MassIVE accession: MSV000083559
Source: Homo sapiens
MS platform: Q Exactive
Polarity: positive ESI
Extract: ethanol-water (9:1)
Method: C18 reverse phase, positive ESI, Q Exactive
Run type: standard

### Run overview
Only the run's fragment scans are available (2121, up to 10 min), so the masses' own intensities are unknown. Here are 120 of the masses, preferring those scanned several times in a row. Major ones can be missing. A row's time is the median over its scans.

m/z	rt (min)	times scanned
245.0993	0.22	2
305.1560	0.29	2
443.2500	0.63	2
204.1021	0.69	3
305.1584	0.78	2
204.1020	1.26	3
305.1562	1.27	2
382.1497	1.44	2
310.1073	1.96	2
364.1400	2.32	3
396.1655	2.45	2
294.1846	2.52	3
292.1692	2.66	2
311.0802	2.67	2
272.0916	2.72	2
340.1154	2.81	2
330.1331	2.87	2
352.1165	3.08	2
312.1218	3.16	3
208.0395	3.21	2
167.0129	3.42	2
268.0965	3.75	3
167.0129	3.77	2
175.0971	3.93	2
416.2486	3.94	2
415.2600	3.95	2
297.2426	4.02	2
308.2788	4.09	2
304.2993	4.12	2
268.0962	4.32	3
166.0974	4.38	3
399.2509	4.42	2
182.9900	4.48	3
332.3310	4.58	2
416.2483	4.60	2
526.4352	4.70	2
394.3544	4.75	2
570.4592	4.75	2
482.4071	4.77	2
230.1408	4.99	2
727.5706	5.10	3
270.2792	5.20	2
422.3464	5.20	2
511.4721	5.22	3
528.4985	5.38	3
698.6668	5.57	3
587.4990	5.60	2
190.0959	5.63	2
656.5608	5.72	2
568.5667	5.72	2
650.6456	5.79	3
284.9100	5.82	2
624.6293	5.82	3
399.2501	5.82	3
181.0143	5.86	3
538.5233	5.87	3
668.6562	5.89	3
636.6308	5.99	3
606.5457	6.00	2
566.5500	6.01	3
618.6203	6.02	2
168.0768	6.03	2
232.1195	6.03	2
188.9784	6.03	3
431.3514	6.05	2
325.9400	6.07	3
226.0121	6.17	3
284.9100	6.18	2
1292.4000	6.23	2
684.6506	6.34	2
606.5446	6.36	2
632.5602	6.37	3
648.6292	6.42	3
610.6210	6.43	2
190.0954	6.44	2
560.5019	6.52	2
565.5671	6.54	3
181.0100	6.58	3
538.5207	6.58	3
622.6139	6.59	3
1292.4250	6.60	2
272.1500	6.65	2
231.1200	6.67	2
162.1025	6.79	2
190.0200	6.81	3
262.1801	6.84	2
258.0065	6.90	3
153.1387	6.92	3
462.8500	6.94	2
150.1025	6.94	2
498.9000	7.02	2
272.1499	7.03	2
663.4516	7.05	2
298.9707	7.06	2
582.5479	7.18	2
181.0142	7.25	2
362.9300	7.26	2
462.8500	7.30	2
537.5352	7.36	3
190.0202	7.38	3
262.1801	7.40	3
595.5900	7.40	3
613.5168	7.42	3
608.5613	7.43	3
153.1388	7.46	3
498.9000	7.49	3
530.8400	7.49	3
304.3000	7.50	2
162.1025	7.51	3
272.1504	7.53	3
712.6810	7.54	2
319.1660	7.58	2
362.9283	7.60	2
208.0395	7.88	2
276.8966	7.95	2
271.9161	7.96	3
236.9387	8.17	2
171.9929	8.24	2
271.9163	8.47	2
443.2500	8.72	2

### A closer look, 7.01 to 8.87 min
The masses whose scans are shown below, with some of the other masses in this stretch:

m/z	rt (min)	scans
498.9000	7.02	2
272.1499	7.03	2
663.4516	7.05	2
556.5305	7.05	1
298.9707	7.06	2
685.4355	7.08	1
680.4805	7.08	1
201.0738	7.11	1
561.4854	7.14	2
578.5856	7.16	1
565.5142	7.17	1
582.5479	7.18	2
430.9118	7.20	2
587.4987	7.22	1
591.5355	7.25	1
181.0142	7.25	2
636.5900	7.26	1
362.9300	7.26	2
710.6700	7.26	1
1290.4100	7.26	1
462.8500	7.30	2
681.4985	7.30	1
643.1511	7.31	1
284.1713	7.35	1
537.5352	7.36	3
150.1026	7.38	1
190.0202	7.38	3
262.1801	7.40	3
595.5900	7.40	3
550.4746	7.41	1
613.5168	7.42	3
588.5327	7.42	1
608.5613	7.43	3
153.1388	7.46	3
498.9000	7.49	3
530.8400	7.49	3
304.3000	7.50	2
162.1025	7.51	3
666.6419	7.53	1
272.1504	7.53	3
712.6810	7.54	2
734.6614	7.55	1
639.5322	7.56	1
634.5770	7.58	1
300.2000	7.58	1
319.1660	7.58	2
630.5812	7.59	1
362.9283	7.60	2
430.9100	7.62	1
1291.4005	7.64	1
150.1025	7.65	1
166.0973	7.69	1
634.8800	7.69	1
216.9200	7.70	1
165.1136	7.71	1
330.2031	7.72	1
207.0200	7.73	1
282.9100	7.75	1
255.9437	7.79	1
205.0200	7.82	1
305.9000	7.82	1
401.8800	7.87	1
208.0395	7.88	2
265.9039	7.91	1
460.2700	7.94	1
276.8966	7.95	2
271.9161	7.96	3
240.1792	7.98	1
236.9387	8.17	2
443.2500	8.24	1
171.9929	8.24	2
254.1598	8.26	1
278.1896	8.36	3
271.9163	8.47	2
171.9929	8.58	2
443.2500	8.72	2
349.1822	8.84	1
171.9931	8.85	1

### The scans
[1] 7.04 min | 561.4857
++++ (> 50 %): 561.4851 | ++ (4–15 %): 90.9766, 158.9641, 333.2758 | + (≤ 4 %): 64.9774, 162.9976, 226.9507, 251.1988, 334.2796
Ion formula C34H66NaO4+; adduct and structure open. Another ion of the same compound would help confirm this.

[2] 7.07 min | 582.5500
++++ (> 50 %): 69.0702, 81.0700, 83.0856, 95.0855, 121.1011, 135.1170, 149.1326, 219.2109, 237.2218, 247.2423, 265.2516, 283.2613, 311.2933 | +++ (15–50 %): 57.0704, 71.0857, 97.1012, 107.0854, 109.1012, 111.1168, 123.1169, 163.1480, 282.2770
Ion formula C36H72NO4+; adduct and structure open. Estimated probability 0.99. Class: Fatty Acyls.
Peak assignments:
- 57.0704 = C4H9+
- 69.0702 = C5H9+
- 71.0857 = C5H11+
- 81.0700 = C6H9+
- 83.0856 = C6H11+
- 95.0855 = C7H11+
- 97.1012 = C7H13+
- 107.0854 = C8H11+
- 109.1012 = C8H13+
- 111.1168 = C8H15+
- 121.1011 = C9H13+
- 123.1169 = C9H15+
- 135.1170 = C10H15+
- 149.1326 = C11H17+
- 163.1480 = C12H19+
- 219.2109 = C16H27+
- 237.2218 = C16H29O+
- 247.2423 = C18H31+
- 265.2516 = C18H33O+
- 282.2770 = C18H36NO+
- 283.2613 = C18H35O2+
- 311.2933 = C20H39O2+

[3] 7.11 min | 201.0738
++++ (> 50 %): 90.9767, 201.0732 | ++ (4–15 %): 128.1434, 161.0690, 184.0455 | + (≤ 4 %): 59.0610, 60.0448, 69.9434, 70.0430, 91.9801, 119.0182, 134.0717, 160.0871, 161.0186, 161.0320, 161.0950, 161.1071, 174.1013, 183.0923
Tentative composition C8H10N4NaO+. Another ion of the same compound would help confirm this.

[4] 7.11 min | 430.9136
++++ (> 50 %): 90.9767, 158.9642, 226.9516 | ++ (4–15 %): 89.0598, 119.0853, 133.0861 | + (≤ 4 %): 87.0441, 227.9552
Reads as salt cluster ion. Estimated probability 0.80.

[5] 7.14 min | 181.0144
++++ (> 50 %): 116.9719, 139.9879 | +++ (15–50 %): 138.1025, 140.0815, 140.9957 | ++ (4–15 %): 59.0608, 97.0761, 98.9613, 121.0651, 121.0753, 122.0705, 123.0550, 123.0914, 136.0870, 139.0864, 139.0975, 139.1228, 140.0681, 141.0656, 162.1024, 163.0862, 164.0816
Likely nickel adduct ion: NiC6H9N3+. Estimated probability 0.54.

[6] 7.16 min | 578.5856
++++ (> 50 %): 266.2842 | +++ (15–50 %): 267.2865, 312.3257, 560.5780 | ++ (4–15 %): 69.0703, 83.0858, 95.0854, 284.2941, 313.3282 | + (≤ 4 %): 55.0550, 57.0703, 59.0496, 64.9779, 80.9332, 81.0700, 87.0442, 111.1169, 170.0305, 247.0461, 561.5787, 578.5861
Ion formula C38H76NO2+; adduct and structure open. Estimated probability 0.99.
Peak assignments:
- 69.0703 = C5H9+
- 83.0858 = C6H11+
- 95.0854 = C7H11+
- 266.2842 = C18H36N+
- 284.2941 = C18H38NO+
- 312.3257 = C20H42NO+
- 560.5780 = C38H74NO+
- 578.5861 = C38H76NO2+ precursor

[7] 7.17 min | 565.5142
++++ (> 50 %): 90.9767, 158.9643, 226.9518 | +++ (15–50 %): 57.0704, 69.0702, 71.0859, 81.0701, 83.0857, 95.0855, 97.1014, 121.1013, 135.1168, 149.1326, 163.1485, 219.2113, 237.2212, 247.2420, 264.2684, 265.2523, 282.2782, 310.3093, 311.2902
Small ions: 163.1485 C12H19+, 149.1326 C11H17+, 135.1168 C10H15+, 121.1013 C9H13+, 97.1014 C7H13+, 95.0855 C7H11+, 83.0857 C6H11+, 81.0701 C6H9+, 71.0859 C5H11+, 69.0702 C5H9+, 57.0704 C4H9+. Formula: undetermined. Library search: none.

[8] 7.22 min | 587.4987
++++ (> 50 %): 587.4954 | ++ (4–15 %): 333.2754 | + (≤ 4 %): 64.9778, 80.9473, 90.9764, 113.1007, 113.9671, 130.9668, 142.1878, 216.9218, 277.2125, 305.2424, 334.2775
Tentative formulas, best first: C33H67N2O6+ 0.17. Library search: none.

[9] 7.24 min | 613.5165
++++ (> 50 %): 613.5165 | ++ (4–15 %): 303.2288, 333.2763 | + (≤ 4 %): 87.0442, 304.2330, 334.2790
C38H70NaO4+; most likely C38H70O4 as [M+Na]+. No structure assigned. Estimated probability 0.97. Class: Fatty Acyls.
Peak assignments:
- 87.0442 = C4H7O2+
- 303.2288 = C18H32NaO2+
- 613.5165 = C38H70NaO4+ precursor
Chance of each structure for C38H70O4 [M+Na]+:
- CCCCCCCCC=CCCCCCCCCCC(=O)OC(CC=CCCCCCCCC(=O)O)CCCCCC 14%
- FAHFA 38:2, CCCCCCCCC=CCCCCCCCCCC(=O)OC(C=CCCCCCCCC)CCCCCCC(=O)O 9%
- 9-[(9Z,12Z)-octadeca-9,12-dienoyl]oxyicosanoic acid, CCCCCC=CCC=CCCCCCCCC(=O)OC(CCCCCCCCCCC)CCCCCCCC(=O)O 8%
- 14-[(9Z,12Z)-octadeca-9,12-dienoyl]oxyicosanoic acid, CCCCCC=CCC=CCCCCCCCC(=O)OC(CCCCCC)CCCCCCCCCCCCC(=O)O 7%
- 10-[(9Z,12Z)-octadeca-9,12-dienoyl]oxyicosanoic acid, CCCCCC=CCC=CCCCCCCCC(=O)OC(CCCCCCCCCC)CCCCCCCCC(=O)O 6%
- none of these 56%

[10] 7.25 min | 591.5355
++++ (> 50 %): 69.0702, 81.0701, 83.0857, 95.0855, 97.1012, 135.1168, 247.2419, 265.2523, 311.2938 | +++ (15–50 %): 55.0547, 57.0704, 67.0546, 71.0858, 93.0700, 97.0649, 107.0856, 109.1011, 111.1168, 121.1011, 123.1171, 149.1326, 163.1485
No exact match. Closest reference: DG 34:1 ([M+H-H2O]+ 577.5190), shifted by +14.0157 (+CH2). Ion formula C38H71O4+. The scaffold is a hypothesis.
Peak assignments:
- 55.0547 = C4H7+
- 57.0704 = C4H9+
- 67.0546 = C5H7+
- 69.0702 = C5H9+
- 71.0858 = C5H11+
- 81.0701 = C6H9+
- 83.0857 = C6H11+
- 93.0700 = C7H9+
- 95.0855 = C7H11+
- 97.1012 = C7H13+
- 107.0856 = C8H11+
- 109.1011 = C8H13+
- 111.1168 = C8H15+
- 121.1011 = C9H13+
- 123.1171 = C9H15+
- 135.1168 = C10H15+
- 149.1326 = C11H17+
- 163.1485 = C12H19+
- 247.2419 = C18H31+
- 265.2523 = C18H33O+

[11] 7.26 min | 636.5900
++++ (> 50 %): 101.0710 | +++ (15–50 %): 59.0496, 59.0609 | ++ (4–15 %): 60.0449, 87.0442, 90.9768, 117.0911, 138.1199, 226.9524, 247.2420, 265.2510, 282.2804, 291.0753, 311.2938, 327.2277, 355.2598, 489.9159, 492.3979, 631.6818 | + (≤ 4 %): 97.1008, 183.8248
Small ions: 101.0710 C4H9N2O+, 87.0442 C4H7O2+, 60.0449 C2H6NO+, 59.0609 C2H7N2+, 59.0496 C3H7O+. Formula: undetermined. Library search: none.

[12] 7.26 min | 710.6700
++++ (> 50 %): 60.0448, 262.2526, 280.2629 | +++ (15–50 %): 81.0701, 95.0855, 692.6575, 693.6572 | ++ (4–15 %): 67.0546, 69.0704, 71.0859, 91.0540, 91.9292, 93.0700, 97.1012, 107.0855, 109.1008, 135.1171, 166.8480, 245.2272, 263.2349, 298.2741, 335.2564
C44H88NO5+; most likely C44H87NO5 as [M+H]+. No structure assigned. Estimated probability 0.84.
Peak assignments:
- 60.0448 = C2H6NO+
- 67.0546 = C5H7+
- 69.0704 = C5H9+
- 71.0859 = C5H11+
- 81.0701 = C6H9+
- 91.0540 = C7H7+
- 93.0700 = C7H9+
- 95.0855 = C7H11+
- 97.1012 = C7H13+
- 107.0855 = C8H11+
- 109.1008 = C8H13+
- 135.1171 = C10H15+
- 245.2272 = C18H29+
- 262.2526 = C18H32N+
- 280.2629 = C18H34NO+
- 298.2741 = C18H36NO2+
- 335.2564 = C21H35O3+
- 692.6575 = C44H86NO4+

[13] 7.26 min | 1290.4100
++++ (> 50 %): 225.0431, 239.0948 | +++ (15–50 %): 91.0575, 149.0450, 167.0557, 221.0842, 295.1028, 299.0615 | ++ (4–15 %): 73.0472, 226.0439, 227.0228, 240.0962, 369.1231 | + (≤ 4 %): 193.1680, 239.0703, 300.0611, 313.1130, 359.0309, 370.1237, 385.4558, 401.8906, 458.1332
Reads as siloxane background ion. Estimated probability 0.95.

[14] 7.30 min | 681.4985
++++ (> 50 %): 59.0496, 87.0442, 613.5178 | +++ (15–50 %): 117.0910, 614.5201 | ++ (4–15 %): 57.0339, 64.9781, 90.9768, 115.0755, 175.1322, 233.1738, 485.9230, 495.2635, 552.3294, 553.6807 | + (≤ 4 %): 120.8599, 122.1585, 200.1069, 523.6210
Small ions: 87.0442 C4H7O2+, 59.0496 C3H7O+, 57.0339 C3H5O+. Formula: undetermined. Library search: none.

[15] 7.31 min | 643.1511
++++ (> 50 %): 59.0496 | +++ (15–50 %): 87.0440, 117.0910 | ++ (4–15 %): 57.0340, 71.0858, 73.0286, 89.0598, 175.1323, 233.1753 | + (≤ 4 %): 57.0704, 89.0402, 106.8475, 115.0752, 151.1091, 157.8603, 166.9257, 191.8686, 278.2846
Tentative formulas, best first: C27H31O18+ 0.66. Top candidate: [M+H]+ of C27H30O18. Assuming C27H31O18+: assigned product ions: 175.1323 C9H19O3+, 117.0910 C6H13O2+, 89.0598 C4H9O2+, 87.0440 C4H7O2+, 73.0286 C3H5O2+, 71.0858 C5H11+, 59.0496 C3H7O+, 57.0340 C3H5O+. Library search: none.

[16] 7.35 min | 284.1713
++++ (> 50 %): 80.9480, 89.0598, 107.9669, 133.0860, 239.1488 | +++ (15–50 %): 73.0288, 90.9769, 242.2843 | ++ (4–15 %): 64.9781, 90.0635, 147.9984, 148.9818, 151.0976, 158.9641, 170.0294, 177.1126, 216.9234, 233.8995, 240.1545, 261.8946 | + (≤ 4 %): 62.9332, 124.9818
C11H26NO7+; most likely C11H22O7 as [M+NH4]+. No structure assigned. Estimated probability 0.87. Class: Carboxylic acids and derivatives.
Peak assignments:
- 73.0288 = C3H5O2+
- 89.0598 = C4H9O2+
- 133.0860 = C6H13O3+
- 151.0976 = C6H15O4+
- 170.0294 = C3H8NO7+
- 177.1126 = C8H17O4+
- 239.1488 = C10H23O6+
Chance of each structure for C11H22O7 [M+NH4]+:
- O=COCCOCCOCCOCCOCCO (in silico) 18%
- none of these 82%

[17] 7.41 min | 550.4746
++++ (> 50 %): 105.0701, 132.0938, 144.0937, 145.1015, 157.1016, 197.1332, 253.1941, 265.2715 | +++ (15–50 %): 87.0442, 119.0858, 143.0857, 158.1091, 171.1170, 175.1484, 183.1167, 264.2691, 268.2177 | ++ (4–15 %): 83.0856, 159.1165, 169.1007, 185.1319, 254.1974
Small ions: 171.1170 C13H15+, 159.1165 C12H15+, 157.1016 C12H13+, 145.1015 C11H13+, 143.0857 C11H11+, 119.0858 C9H11+, 105.0701 C8H9+, 87.0442 C4H7O2+, 83.0856 C6H11+. Tentative formulas, best first: C34H65NO2P+ 0.19. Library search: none.

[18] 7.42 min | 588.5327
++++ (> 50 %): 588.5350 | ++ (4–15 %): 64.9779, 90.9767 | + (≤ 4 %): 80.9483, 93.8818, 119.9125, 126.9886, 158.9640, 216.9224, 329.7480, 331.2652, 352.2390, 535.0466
Tentative composition C36H71NNaO3+. Another ion of the same compound would help confirm this.

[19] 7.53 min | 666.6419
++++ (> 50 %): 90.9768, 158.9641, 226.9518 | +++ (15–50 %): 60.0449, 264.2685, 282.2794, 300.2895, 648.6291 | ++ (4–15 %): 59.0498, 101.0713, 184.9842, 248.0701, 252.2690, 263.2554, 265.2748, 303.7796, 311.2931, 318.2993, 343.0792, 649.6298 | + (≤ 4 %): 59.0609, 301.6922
Losses from the precursor: H2O to 648.6291. Small ions: 101.0713 C4H9N2O+, 60.0449 C2H6NO+, 59.0498 C3H7O+. Formula: undetermined. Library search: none.

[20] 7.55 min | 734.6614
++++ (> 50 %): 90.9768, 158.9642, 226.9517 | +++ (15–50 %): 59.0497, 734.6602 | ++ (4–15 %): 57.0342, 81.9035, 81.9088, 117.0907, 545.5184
Ion formula C44H89NNaO5+; adduct and structure open. Another ion of the same compound would help confirm this. Much of the strong signal is not assigned to this ion.

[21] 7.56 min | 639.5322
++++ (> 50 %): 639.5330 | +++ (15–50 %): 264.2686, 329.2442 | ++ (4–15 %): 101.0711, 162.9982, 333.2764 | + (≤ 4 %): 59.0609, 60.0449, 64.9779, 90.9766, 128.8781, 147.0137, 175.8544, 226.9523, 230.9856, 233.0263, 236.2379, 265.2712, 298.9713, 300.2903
Small ions: 101.0711 C4H9N2O+, 60.0449 C2H6NO+, 59.0609 C2H7N2+. Formula: undetermined. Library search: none.

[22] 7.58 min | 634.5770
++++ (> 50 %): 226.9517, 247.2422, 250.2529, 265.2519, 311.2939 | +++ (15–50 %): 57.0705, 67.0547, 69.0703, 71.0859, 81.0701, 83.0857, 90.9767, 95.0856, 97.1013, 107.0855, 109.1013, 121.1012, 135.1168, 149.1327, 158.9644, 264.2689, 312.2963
Tentative composition C40H76NO4+. Estimated probability 0.63.
Peak assignments:
- 57.0705 = C4H9+
- 67.0547 = C5H7+
- 69.0703 = C5H9+
- 71.0859 = C5H11+
- 81.0701 = C6H9+
- 83.0857 = C6H11+
- 95.0856 = C7H11+
- 97.1013 = C7H13+
- 107.0855 = C8H11+
- 109.1013 = C8H13+
- 121.1012 = C9H13+
- 135.1168 = C10H15+
- 149.1327 = C11H17+
- 247.2422 = C18H31+
- 250.2529 = C17H32N+
- 264.2689 = C18H34N+
- 265.2519 = C18H33O+
- 311.2939 = C20H39O2+

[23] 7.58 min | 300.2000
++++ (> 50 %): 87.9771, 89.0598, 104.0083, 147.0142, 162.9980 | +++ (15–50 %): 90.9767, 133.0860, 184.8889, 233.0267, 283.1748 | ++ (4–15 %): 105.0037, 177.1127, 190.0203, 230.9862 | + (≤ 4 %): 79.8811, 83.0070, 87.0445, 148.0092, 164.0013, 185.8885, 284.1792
Tentative composition C12H30NO7+. Much of the strong signal is not assigned to this ion.

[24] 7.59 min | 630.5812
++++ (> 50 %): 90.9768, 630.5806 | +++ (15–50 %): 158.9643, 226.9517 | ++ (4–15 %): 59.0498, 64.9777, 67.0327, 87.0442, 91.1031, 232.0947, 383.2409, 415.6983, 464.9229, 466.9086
Reads as inorganic or metal-containing ion. Estimated probability 0.80.

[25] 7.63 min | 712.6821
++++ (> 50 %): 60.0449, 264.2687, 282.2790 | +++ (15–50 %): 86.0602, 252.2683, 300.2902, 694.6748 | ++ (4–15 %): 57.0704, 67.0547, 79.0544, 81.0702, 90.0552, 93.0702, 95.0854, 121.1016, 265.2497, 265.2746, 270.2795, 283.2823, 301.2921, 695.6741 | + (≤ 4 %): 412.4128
C44H90NO5+; most likely C44H89NO5 as [M+H]+. No structure assigned. Estimated probability 0.98. Class: Sphingolipids.
Peak assignments:
- 57.0704 = C4H9+
- 60.0449 = C2H6NO+
- 67.0547 = C5H7+
- 79.0544 = C6H7+
- 81.0702 = C6H9+
- 86.0602 = C4H8NO+
- 90.0552 = C3H8NO2+
- 93.0702 = C7H9+
- 95.0854 = C7H11+
- 121.1016 = C9H13+
- 252.2683 = C17H34N+
- 264.2687 = C18H34N+
- 270.2795 = C17H36NO+
- 282.2790 = C18H36NO+
- 300.2902 = C18H38NO2+
- 694.6748 = C44H88NO4+

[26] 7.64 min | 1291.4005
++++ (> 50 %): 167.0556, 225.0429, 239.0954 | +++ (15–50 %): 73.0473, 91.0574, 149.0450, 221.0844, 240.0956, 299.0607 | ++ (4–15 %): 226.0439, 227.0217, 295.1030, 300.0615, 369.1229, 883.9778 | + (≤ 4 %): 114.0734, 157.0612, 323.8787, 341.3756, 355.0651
Reads as siloxane background ion. Estimated probability 0.95.

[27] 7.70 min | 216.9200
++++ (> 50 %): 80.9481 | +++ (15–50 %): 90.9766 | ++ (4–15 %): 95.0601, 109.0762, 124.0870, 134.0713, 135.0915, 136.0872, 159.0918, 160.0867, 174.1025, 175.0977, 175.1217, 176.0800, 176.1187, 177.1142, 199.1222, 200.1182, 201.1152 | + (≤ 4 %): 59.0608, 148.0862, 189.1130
Reads as inorganic or metal-containing ion. This scan alone may not settle the call. Estimated probability 0.77.

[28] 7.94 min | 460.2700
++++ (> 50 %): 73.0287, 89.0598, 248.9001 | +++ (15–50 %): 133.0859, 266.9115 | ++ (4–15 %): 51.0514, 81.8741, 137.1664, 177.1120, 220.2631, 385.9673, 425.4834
Small ions: 89.0598 C4H9O2+, 73.0287 C3H5O2+. Often a marker: 89.0598 (polyethylene glycol unit); isomers are possible. Formula: undetermined. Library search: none.

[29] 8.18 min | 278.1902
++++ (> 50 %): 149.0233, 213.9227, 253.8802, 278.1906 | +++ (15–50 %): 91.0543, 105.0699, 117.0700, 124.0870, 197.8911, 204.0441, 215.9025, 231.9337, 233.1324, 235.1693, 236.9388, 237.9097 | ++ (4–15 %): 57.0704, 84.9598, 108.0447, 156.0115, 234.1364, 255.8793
Ion formula C20H24N+; adduct and structure open. Much of the strong signal is not assigned to this ion.

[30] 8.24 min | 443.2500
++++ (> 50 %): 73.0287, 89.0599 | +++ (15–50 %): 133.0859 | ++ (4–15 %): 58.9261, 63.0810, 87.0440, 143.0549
C19H39O11+; most likely C19H38O11 as [M+H]+. No structure assigned. Estimated probability 0.76.
Peak assignments:
- 73.0287 = C3H5O2+
- 87.0440 = C4H7O2+
- 89.0599 = C4H9O2+
- 133.0859 = C6H13O3+
Chance of each structure for C19H38O11 [M+H]+:
- O=COCCOCCOCCOCCOCCOCCOCCOCCOCCO (in silico) 17%
- O=C(O)CCOCCOCCOCCOCCOCCOCCOCCOCCO 5%
- none of these 78%

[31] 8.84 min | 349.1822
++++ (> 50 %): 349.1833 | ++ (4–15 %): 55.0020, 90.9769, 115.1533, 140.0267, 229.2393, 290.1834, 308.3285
Ion formula C14H30NaO8+; adduct and structure open. Another ion of the same compound would help confirm this.

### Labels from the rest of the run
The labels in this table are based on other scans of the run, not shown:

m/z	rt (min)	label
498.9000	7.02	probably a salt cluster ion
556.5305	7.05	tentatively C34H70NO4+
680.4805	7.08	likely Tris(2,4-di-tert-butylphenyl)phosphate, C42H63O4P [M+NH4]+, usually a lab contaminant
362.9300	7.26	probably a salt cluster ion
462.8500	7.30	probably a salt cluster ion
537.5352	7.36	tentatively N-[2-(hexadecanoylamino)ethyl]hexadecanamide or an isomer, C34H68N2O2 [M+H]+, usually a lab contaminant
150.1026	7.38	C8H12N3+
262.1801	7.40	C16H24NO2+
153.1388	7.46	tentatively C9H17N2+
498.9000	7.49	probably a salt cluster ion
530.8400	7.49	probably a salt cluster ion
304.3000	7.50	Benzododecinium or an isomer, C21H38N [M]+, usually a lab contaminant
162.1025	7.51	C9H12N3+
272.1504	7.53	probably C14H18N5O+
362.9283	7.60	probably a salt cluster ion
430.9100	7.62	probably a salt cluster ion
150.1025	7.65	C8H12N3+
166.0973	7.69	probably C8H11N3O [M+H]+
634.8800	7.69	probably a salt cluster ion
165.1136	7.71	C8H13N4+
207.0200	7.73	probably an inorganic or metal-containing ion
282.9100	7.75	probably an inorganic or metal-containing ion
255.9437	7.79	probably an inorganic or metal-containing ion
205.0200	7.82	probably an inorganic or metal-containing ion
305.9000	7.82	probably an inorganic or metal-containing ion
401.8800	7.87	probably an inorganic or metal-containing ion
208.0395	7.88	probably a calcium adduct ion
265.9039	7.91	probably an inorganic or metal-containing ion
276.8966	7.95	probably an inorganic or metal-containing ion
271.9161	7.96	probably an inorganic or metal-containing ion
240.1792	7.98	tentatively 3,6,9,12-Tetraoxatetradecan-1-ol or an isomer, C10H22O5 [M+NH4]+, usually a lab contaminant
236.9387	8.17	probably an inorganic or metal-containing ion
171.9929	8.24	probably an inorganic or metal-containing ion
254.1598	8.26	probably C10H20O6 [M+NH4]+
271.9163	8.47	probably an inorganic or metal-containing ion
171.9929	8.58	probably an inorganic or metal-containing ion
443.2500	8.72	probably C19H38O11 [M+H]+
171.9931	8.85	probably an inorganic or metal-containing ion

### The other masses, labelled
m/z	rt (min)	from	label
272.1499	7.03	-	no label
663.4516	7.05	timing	probably [M+H]+ of the molecule that gives 680.4805 (likely Tris(2,4-di-tert-butylphenyl)phosphate), usually a lab contaminant
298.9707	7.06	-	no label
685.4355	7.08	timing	probably [M+Na]+ of the molecule that gives 680.4805 (likely Tris(2,4-di-tert-butylphenyl)phosphate), usually a lab contaminant
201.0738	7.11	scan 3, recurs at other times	tentatively C8H10N4NaO+ (perhaps background, or a peak's tail)
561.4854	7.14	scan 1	probably C34H66NaO4+
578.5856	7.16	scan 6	C38H76NO2+
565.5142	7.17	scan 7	no label
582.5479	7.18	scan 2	C36H72NO4+
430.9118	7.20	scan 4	probably a salt cluster ion
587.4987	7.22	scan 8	no label
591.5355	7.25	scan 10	C38H71O4+
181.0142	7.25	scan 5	probably a nickel adduct ion
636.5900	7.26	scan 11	no label
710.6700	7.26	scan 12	probably C44H87NO5 [M+H]+
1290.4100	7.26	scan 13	probably a siloxane background ion
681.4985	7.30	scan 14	no label
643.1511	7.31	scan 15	no label
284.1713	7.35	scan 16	probably C11H22O7 [M+NH4]+
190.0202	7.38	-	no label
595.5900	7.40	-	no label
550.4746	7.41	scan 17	no label
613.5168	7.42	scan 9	probably C38H70O4 [M+Na]+
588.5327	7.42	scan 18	tentatively C36H71NNaO3+
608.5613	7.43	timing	probably [M+NH4]+ of the molecule that gives 613.5168 (C38H70O4)
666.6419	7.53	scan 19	no label
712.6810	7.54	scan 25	probably C44H89NO5 [M+H]+
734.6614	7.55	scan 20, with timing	probably [M+Na]+ of the molecule that gives 712.6810 (C44H89NO5)
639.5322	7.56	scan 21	no label
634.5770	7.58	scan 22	tentatively C40H76NO4+
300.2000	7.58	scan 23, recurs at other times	tentatively C12H30NO7+ (the spectrum may be mixed) (perhaps background, or a peak's tail)
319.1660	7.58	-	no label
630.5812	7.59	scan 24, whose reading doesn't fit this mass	no label
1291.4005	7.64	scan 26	probably a siloxane background ion
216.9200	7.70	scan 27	probably an inorganic or metal-containing ion
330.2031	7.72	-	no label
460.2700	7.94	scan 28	no label
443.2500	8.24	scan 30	probably C19H38O11 [M+H]+
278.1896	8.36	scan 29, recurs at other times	probably C20H24N+ (the spectrum may be mixed) (perhaps background, or a peak's tail)
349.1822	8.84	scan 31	probably C14H30NaO8+

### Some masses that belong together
- At 7.08 min, 3 masses probably come from one molecule, likely Tris(2,4-di-tert-butylphenyl)phosphate (C42H63O4P), usually a lab contaminant: 680.4805 [M+NH4]+, 663.4516 [M+H]+ and 685.4355 [M+Na]+.
- At 7.42 min, 2 masses probably come from one molecule, C38H70O4: 613.5168 [M+Na]+ and 608.5613 [M+NH4]+.
- At 7.54 min, 2 masses probably come from one molecule, C44H89NO5: 712.6810 [M+H]+ and 734.6614 [M+Na]+.